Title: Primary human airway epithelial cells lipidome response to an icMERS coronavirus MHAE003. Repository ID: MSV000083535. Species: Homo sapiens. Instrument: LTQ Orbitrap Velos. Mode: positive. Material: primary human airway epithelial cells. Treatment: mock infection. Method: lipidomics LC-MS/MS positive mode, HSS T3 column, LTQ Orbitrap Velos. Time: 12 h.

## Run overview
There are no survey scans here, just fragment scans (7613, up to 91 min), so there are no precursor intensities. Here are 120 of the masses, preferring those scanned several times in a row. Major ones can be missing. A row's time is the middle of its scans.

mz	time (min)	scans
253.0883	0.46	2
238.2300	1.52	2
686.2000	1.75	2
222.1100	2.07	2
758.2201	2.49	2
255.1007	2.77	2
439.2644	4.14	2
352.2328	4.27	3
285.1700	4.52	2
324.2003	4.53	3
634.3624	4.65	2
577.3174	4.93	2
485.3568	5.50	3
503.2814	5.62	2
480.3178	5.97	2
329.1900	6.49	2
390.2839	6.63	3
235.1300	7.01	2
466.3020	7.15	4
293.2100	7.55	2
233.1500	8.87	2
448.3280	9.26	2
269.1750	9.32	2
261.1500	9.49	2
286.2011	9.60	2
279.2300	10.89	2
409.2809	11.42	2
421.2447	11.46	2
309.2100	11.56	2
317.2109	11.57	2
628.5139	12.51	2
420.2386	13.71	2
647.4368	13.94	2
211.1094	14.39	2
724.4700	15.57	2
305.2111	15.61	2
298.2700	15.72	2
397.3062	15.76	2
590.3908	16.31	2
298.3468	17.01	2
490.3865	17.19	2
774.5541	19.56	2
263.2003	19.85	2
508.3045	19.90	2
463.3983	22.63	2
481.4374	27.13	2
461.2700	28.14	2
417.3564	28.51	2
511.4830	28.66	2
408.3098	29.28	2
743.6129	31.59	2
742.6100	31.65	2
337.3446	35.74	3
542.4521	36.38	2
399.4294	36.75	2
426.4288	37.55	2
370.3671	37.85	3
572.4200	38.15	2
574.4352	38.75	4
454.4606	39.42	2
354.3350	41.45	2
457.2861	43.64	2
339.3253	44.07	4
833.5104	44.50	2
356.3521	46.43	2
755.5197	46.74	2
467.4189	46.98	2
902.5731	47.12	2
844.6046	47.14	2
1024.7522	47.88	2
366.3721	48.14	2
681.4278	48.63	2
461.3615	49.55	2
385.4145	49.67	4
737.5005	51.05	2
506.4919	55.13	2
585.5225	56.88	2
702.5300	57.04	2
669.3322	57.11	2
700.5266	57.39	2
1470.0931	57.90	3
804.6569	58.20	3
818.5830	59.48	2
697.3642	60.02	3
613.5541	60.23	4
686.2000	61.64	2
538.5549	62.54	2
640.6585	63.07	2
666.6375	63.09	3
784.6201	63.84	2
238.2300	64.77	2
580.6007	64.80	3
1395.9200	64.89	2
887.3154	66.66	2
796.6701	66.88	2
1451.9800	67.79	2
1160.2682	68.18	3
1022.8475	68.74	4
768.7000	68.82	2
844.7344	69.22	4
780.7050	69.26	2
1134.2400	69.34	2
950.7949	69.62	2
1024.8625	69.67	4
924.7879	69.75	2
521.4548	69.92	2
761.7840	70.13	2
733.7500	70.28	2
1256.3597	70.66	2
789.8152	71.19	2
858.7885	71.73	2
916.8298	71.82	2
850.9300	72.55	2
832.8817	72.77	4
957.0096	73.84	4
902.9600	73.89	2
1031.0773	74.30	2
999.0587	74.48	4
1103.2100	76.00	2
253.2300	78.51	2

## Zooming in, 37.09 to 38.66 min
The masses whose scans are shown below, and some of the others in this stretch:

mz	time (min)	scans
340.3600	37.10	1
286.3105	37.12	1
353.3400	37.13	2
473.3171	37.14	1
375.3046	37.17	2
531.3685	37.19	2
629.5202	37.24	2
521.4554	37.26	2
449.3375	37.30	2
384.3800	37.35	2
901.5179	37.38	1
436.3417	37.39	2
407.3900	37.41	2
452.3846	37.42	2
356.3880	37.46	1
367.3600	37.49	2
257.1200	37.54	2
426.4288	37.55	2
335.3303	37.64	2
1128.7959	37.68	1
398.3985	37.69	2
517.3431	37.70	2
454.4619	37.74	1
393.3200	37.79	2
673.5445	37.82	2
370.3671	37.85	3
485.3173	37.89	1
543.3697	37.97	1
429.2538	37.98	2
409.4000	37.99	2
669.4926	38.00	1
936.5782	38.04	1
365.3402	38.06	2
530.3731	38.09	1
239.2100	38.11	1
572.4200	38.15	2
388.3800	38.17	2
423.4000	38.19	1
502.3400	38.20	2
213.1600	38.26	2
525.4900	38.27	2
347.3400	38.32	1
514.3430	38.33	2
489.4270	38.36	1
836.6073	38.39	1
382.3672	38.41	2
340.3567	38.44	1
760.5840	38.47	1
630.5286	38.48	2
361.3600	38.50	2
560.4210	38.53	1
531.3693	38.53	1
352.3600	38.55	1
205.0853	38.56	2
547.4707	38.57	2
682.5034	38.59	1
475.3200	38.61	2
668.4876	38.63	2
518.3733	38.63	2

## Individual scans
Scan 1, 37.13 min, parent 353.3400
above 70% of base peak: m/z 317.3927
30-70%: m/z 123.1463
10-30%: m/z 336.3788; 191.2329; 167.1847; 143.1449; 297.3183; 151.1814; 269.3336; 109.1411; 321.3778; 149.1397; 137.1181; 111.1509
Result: Composition C23H45O2+; not identified further. This scan alone may not settle the call. Some main peaks are unassigned, so the spectrum may be mixed.

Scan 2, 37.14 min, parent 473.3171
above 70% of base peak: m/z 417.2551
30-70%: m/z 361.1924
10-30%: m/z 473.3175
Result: Likely formula C29H45O3P ([M+H]+, ion C29H46O3P+). Likely class: Benzene and substituted derivatives.
Assigned peaks:
  361.1924: C21H30O3P+ (C8H16 lost)
  417.2551: C25H38O3P+ (C4H8 lost)
  473.3175: C29H46O3P+ (precursor)

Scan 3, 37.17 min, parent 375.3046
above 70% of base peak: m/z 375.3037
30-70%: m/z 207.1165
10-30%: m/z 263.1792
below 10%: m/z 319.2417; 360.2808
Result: Best ion formula, uncertain: C28H39+.
Assigned peaks:
  207.1165: C16H15+ (C12H24 lost)
  263.1792: C20H23+ (C8H16 lost)
  319.2417: C24H31+ (C4H8 lost)
  375.3037: C28H39+ (precursor)

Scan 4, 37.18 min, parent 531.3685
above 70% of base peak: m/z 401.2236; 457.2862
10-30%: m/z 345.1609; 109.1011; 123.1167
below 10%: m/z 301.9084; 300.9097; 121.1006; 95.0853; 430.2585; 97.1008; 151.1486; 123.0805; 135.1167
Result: Low-mass fragments fit 151.1486 C11H19+, 123.1167 C9H15+, 109.1011 C8H13+, 97.1008 C7H13+, 95.0853 C7H11+. Formula: undetermined. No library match.

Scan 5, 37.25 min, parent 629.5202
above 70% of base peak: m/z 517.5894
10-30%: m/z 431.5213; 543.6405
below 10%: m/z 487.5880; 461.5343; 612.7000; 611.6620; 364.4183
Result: Reads as inorganic or metal-containing ion. This scan alone may not settle the call.

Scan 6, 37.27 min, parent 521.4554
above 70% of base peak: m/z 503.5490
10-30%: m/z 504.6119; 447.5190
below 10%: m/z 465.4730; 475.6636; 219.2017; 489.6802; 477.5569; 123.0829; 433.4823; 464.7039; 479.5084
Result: Composition C33H61O4+; not identified further. This scan alone may not settle the call.

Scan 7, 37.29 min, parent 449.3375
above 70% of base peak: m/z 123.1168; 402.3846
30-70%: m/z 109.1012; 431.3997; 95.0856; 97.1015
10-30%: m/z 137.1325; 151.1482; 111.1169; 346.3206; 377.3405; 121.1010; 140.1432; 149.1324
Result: Low-mass fragments fit 151.1482 C11H19+, 149.1324 C11H17+, 140.1432 C9H18N+, 137.1325 C10H17+, 123.1168 C9H15+, 121.1010 C9H13+, 111.1169 C8H15+, 109.1012 C8H13+, 97.1015 C7H13+, 95.0856 C7H11+. Formula: undetermined. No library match.

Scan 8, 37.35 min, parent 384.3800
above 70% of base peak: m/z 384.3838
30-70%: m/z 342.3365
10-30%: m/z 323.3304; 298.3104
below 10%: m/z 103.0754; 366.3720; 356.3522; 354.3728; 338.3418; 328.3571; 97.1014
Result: Best ion formula, uncertain: C24H50NO2+.
Assigned peaks:
  103.0754: C5H11O2+
  298.3104: C19H40NO+ (C5H10O lost)
  323.3304: C22H43O+ (C2H7NO lost)
  328.3571: C21H46NO+ (C3H4O lost)
  338.3418: C22H44NO+ (C2H6O lost)
  342.3365: C21H44NO2+ (C3H6 lost)
  354.3728: C23H48NO+ (CH2O lost)
  356.3522: C22H46NO2+ (C2H4 lost)
  366.3720: C24H48NO+ (H2O lost)
  384.3838: C24H50NO2+ (precursor)

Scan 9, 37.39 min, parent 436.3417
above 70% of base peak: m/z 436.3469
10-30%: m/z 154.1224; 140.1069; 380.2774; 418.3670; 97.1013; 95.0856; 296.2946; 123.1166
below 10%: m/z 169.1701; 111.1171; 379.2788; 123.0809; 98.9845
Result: Tentative formulas, best first: C26H46NO4+ 0.60. Top candidate: [M+H]+ of C26H45NO4. If C26H46NO4+: assigned product ions: 380.2774 C22H38NO4+, 296.2946 C19H38NO+, 154.1224 C9H16NO+, 140.1069 C8H14NO+, 123.1166 C9H15+, 123.0809 C8H11O+, 111.1171 C8H15+, 97.1013 C7H13+, 95.0856 C7H11+. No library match.

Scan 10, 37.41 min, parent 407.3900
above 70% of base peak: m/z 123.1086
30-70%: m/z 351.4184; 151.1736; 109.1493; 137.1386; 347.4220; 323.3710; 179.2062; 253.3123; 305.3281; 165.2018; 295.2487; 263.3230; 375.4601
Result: Composition C27H51O2+; not identified further. This scan alone may not settle the call.

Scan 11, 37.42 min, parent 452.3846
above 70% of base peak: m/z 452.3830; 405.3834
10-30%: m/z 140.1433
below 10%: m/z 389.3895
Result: Low-mass fragments fit 140.1433 C9H18N+. Tentative formulas, best first: C26H50N3O3+ 0.50. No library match.

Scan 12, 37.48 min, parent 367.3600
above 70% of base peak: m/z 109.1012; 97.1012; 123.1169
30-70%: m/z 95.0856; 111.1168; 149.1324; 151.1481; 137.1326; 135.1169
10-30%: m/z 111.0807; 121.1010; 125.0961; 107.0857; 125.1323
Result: Low-mass fragments fit 151.1481 C11H19+, 149.1324 C11H17+, 137.1326 C10H17+, 135.1169 C10H15+, 125.1323 C9H17+, 123.1169 C9H15+, 121.1010 C9H13+, 111.1168 C8H15+, 109.1012 C8H13+, 107.0857 C8H11+, 97.1012 C7H13+, 95.0856 C7H11+. Formula: undetermined. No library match.

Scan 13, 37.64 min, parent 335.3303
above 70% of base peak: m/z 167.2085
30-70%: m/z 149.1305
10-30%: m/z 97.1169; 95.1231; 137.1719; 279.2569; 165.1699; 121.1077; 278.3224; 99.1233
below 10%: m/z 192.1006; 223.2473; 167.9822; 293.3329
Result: Composition C23H43O+; not identified further. This scan alone may not settle the call. Some main peaks are unassigned, so the spectrum may be mixed.

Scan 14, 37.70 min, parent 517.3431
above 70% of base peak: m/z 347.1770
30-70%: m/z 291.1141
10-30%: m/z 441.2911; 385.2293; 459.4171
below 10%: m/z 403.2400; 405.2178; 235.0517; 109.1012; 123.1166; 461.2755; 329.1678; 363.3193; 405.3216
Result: Low-mass fragments fit 123.1166 C9H15+, 109.1012 C8H13+. Tentative formulas, best first: C31H50O4P+ 0.20. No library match.

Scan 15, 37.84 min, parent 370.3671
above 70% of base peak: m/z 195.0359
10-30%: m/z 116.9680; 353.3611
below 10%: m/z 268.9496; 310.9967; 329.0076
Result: Best ion formula, uncertain: C23H48NO2+. This scan alone may not settle the call. Some main peaks are unassigned, so the spectrum may be mixed.

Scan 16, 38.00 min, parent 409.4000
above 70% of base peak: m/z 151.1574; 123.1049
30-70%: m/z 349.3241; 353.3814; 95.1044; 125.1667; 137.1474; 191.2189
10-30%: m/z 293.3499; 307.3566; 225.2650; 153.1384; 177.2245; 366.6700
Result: Composition C27H53O2+; not identified further. This scan alone may not settle the call. Some main peaks are unassigned, so the spectrum may be mixed.

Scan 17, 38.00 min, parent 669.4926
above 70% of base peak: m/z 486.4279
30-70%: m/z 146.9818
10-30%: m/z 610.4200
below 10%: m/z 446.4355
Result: Tentatively the lipid SM 30:1;O2 (C35H71N2O6P, [M+Na]+).
Assigned peaks:
  146.9818: C2H5NaO4P+
  610.4200: C32H62NNaO6P+ (C3H9N lost)

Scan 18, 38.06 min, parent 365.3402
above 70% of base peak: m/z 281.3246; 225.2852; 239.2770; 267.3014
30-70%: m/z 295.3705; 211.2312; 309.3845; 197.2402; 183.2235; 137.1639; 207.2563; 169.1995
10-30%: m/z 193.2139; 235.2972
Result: Composition C24H45O2+; not identified further. This scan alone may not settle the call. Some main peaks are unassigned, so the spectrum may be mixed.

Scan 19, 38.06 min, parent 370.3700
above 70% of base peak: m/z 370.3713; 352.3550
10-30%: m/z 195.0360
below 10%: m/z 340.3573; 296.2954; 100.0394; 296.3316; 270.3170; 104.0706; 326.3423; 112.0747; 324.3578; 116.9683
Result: Low-mass fragments fit 104.0706 C4H10NO2+, 100.0394 C4H6NO2+. Formula: undetermined. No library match.

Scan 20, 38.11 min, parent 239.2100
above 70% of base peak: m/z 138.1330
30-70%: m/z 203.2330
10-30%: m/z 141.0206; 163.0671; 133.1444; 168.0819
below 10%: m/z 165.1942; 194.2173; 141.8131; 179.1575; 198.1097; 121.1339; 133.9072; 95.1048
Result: Best ion formula, uncertain: C14H27N2O+. This scan alone may not settle the call. Some main peaks are unassigned, so the spectrum may be mixed.

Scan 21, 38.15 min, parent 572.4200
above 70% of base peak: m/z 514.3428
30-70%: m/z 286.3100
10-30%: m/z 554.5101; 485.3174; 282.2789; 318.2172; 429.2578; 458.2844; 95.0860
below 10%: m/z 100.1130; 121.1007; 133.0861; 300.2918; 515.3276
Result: Low-mass fragments fit 121.1007 C9H13+, 100.1130 C6H14N+, 95.0860 C7H11+. Formula: undetermined. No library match.

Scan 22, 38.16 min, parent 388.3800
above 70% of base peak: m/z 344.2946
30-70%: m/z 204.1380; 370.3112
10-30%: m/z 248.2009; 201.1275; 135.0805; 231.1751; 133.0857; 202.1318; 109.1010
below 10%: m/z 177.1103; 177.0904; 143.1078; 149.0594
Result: Low-mass fragments fit 143.1078 C8H15O2+, 109.1010 C8H13+. Formula: undetermined. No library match.

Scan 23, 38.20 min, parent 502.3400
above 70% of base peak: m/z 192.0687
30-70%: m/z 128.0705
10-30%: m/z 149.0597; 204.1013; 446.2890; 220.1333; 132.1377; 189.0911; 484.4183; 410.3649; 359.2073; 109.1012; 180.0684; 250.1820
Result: Low-mass fragments fit 132.1377 C7H18NO+, 109.1012 C8H13+. Formula: undetermined. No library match.

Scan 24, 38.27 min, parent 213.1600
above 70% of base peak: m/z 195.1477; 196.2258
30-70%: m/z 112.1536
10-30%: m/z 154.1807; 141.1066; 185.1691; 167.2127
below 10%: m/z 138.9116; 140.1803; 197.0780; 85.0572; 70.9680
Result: Best ion formula, uncertain: C11H21N2O2+. This scan alone may not settle the call. Some main peaks are unassigned, so the spectrum may be mixed.

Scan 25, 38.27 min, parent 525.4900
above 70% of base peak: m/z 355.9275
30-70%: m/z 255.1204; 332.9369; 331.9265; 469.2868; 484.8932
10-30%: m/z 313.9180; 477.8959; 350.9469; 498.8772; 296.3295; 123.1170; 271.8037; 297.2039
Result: Low-mass fragments fit 123.1170 C9H15+. Formula: undetermined. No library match.

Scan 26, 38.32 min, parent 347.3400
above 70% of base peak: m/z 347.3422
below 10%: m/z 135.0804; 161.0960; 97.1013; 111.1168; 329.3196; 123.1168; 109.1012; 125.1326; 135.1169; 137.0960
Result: Low-mass fragments fit 135.1169 C10H15+, 125.1326 C9H17+, 123.1168 C9H15+, 111.1168 C8H15+, 109.1012 C8H13+, 97.1013 C7H13+. Formula: undetermined. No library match.

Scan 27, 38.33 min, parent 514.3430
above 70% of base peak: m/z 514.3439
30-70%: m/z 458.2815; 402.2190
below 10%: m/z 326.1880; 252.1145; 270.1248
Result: Neutral losses: C4H8 to 458.2815. Tentative formulas, best first: C31H49NO3P+ 0.14. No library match.

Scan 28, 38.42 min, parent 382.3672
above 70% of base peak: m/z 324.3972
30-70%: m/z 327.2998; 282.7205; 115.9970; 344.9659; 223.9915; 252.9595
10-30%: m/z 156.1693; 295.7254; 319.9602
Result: Best ion formula, uncertain: C24H48NO2+. Some main peaks are unassigned, so the spectrum may be mixed.

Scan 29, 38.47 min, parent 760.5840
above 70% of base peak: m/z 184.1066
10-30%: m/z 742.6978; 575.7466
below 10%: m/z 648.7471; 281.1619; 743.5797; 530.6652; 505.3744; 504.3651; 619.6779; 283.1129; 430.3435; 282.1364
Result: Best ion formula, uncertain: C42H83NO8P+. Some main peaks are unassigned, so the spectrum may be mixed.

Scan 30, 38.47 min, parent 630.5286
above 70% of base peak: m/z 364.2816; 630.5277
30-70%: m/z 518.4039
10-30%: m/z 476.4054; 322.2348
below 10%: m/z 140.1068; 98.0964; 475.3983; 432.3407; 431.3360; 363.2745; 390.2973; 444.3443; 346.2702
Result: Reads as inorganic or metal-containing ion. This scan alone may not settle the call.

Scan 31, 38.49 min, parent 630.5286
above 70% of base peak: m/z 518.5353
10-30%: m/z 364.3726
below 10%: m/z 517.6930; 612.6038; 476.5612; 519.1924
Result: Reads as inorganic or metal-containing ion. This scan alone may not settle the call.

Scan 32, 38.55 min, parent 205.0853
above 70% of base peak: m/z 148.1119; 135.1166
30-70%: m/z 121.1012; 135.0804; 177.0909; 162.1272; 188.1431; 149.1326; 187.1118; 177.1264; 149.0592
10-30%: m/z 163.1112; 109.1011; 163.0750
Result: Best ion formula, uncertain: C12H13O3+. The call may need more than this one scan.

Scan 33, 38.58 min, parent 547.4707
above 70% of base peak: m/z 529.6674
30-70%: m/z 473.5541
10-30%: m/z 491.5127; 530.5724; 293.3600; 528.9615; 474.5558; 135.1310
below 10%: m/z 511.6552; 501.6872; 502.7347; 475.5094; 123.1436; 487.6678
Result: Composition C35H63O4+; not identified further. This scan alone may not settle the call.

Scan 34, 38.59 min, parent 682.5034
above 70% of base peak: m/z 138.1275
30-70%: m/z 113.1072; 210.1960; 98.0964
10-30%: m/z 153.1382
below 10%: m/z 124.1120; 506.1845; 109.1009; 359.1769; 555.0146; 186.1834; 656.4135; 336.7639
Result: Low-mass fragments fit 153.1382 C9H17N2+, 138.1275 C9H16N+, 124.1120 C8H14N+, 113.1072 C6H13N2+, 98.0964 C6H12N+. Formula: undetermined. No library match.

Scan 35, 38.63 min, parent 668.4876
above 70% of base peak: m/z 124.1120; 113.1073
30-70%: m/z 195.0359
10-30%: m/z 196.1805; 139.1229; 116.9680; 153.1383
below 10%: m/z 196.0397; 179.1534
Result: Low-mass fragments fit 153.1383 C9H17N2+, 139.1229 C8H15N2+, 124.1120 C8H14N+, 113.1073 C6H13N2+. Formula: undetermined. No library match.

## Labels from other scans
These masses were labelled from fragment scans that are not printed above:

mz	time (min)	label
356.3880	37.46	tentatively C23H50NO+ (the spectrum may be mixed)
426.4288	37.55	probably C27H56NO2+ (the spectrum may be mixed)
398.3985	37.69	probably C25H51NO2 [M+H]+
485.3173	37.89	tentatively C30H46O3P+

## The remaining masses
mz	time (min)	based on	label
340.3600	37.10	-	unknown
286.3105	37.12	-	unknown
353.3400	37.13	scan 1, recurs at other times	probably C23H45O2+ (the spectrum may be mixed) (perhaps background, or a peak's tail)
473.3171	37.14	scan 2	probably C29H45O3P [M+H]+
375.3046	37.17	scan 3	tentatively C28H39+
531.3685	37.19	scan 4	unknown
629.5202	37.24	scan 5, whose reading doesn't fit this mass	unknown
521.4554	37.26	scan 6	probably C33H61O4+
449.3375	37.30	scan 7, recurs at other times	unknown (perhaps background, or a peak's tail)
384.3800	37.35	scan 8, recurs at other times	tentatively C24H50NO2+ (perhaps background, or a peak's tail)
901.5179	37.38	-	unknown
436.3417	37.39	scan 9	unknown
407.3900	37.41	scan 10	probably C27H51O2+
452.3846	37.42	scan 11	unknown
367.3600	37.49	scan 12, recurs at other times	unknown (perhaps background, or a peak's tail)
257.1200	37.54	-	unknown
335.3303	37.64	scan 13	probably C23H43O+ (the spectrum may be mixed)
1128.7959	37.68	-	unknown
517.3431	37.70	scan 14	unknown
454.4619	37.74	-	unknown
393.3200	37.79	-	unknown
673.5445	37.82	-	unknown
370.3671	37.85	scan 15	tentatively C23H48NO2+ (the spectrum may be mixed)
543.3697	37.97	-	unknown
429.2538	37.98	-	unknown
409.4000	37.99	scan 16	probably C27H53O2+ (the spectrum may be mixed)
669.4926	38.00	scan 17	tentatively SM 30:1;O2, C35H71N2O6P [M+Na]+
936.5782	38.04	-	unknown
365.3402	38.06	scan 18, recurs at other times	probably C24H45O2+ (the spectrum may be mixed) (perhaps background, or a peak's tail)
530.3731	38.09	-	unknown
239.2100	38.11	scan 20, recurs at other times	tentatively C14H27N2O+ (the spectrum may be mixed) (perhaps background, or a peak's tail)
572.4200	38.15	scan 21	unknown
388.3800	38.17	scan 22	unknown
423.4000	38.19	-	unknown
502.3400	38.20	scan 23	unknown
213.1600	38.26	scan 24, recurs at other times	tentatively C11H21N2O2+ (the spectrum may be mixed) (perhaps background, or a peak's tail)
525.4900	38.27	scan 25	unknown
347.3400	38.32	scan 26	unknown
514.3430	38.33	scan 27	unknown
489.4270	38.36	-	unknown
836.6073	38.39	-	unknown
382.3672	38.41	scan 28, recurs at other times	tentatively C24H48NO2+ (the spectrum may be mixed) (perhaps background, or a peak's tail)
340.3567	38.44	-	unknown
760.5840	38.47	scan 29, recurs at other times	tentatively C42H83NO8P+ (the spectrum may be mixed) (perhaps background, or a peak's tail)
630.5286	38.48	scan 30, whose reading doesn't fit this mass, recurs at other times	unknown (perhaps background, or a peak's tail)
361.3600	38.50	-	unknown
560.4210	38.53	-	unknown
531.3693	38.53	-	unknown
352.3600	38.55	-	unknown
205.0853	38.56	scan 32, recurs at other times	tentatively C12H13O3+ (perhaps background, or a peak's tail)
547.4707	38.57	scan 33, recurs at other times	probably C35H63O4+ (perhaps background, or a peak's tail)
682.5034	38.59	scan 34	unknown
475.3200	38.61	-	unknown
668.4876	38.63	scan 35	unknown
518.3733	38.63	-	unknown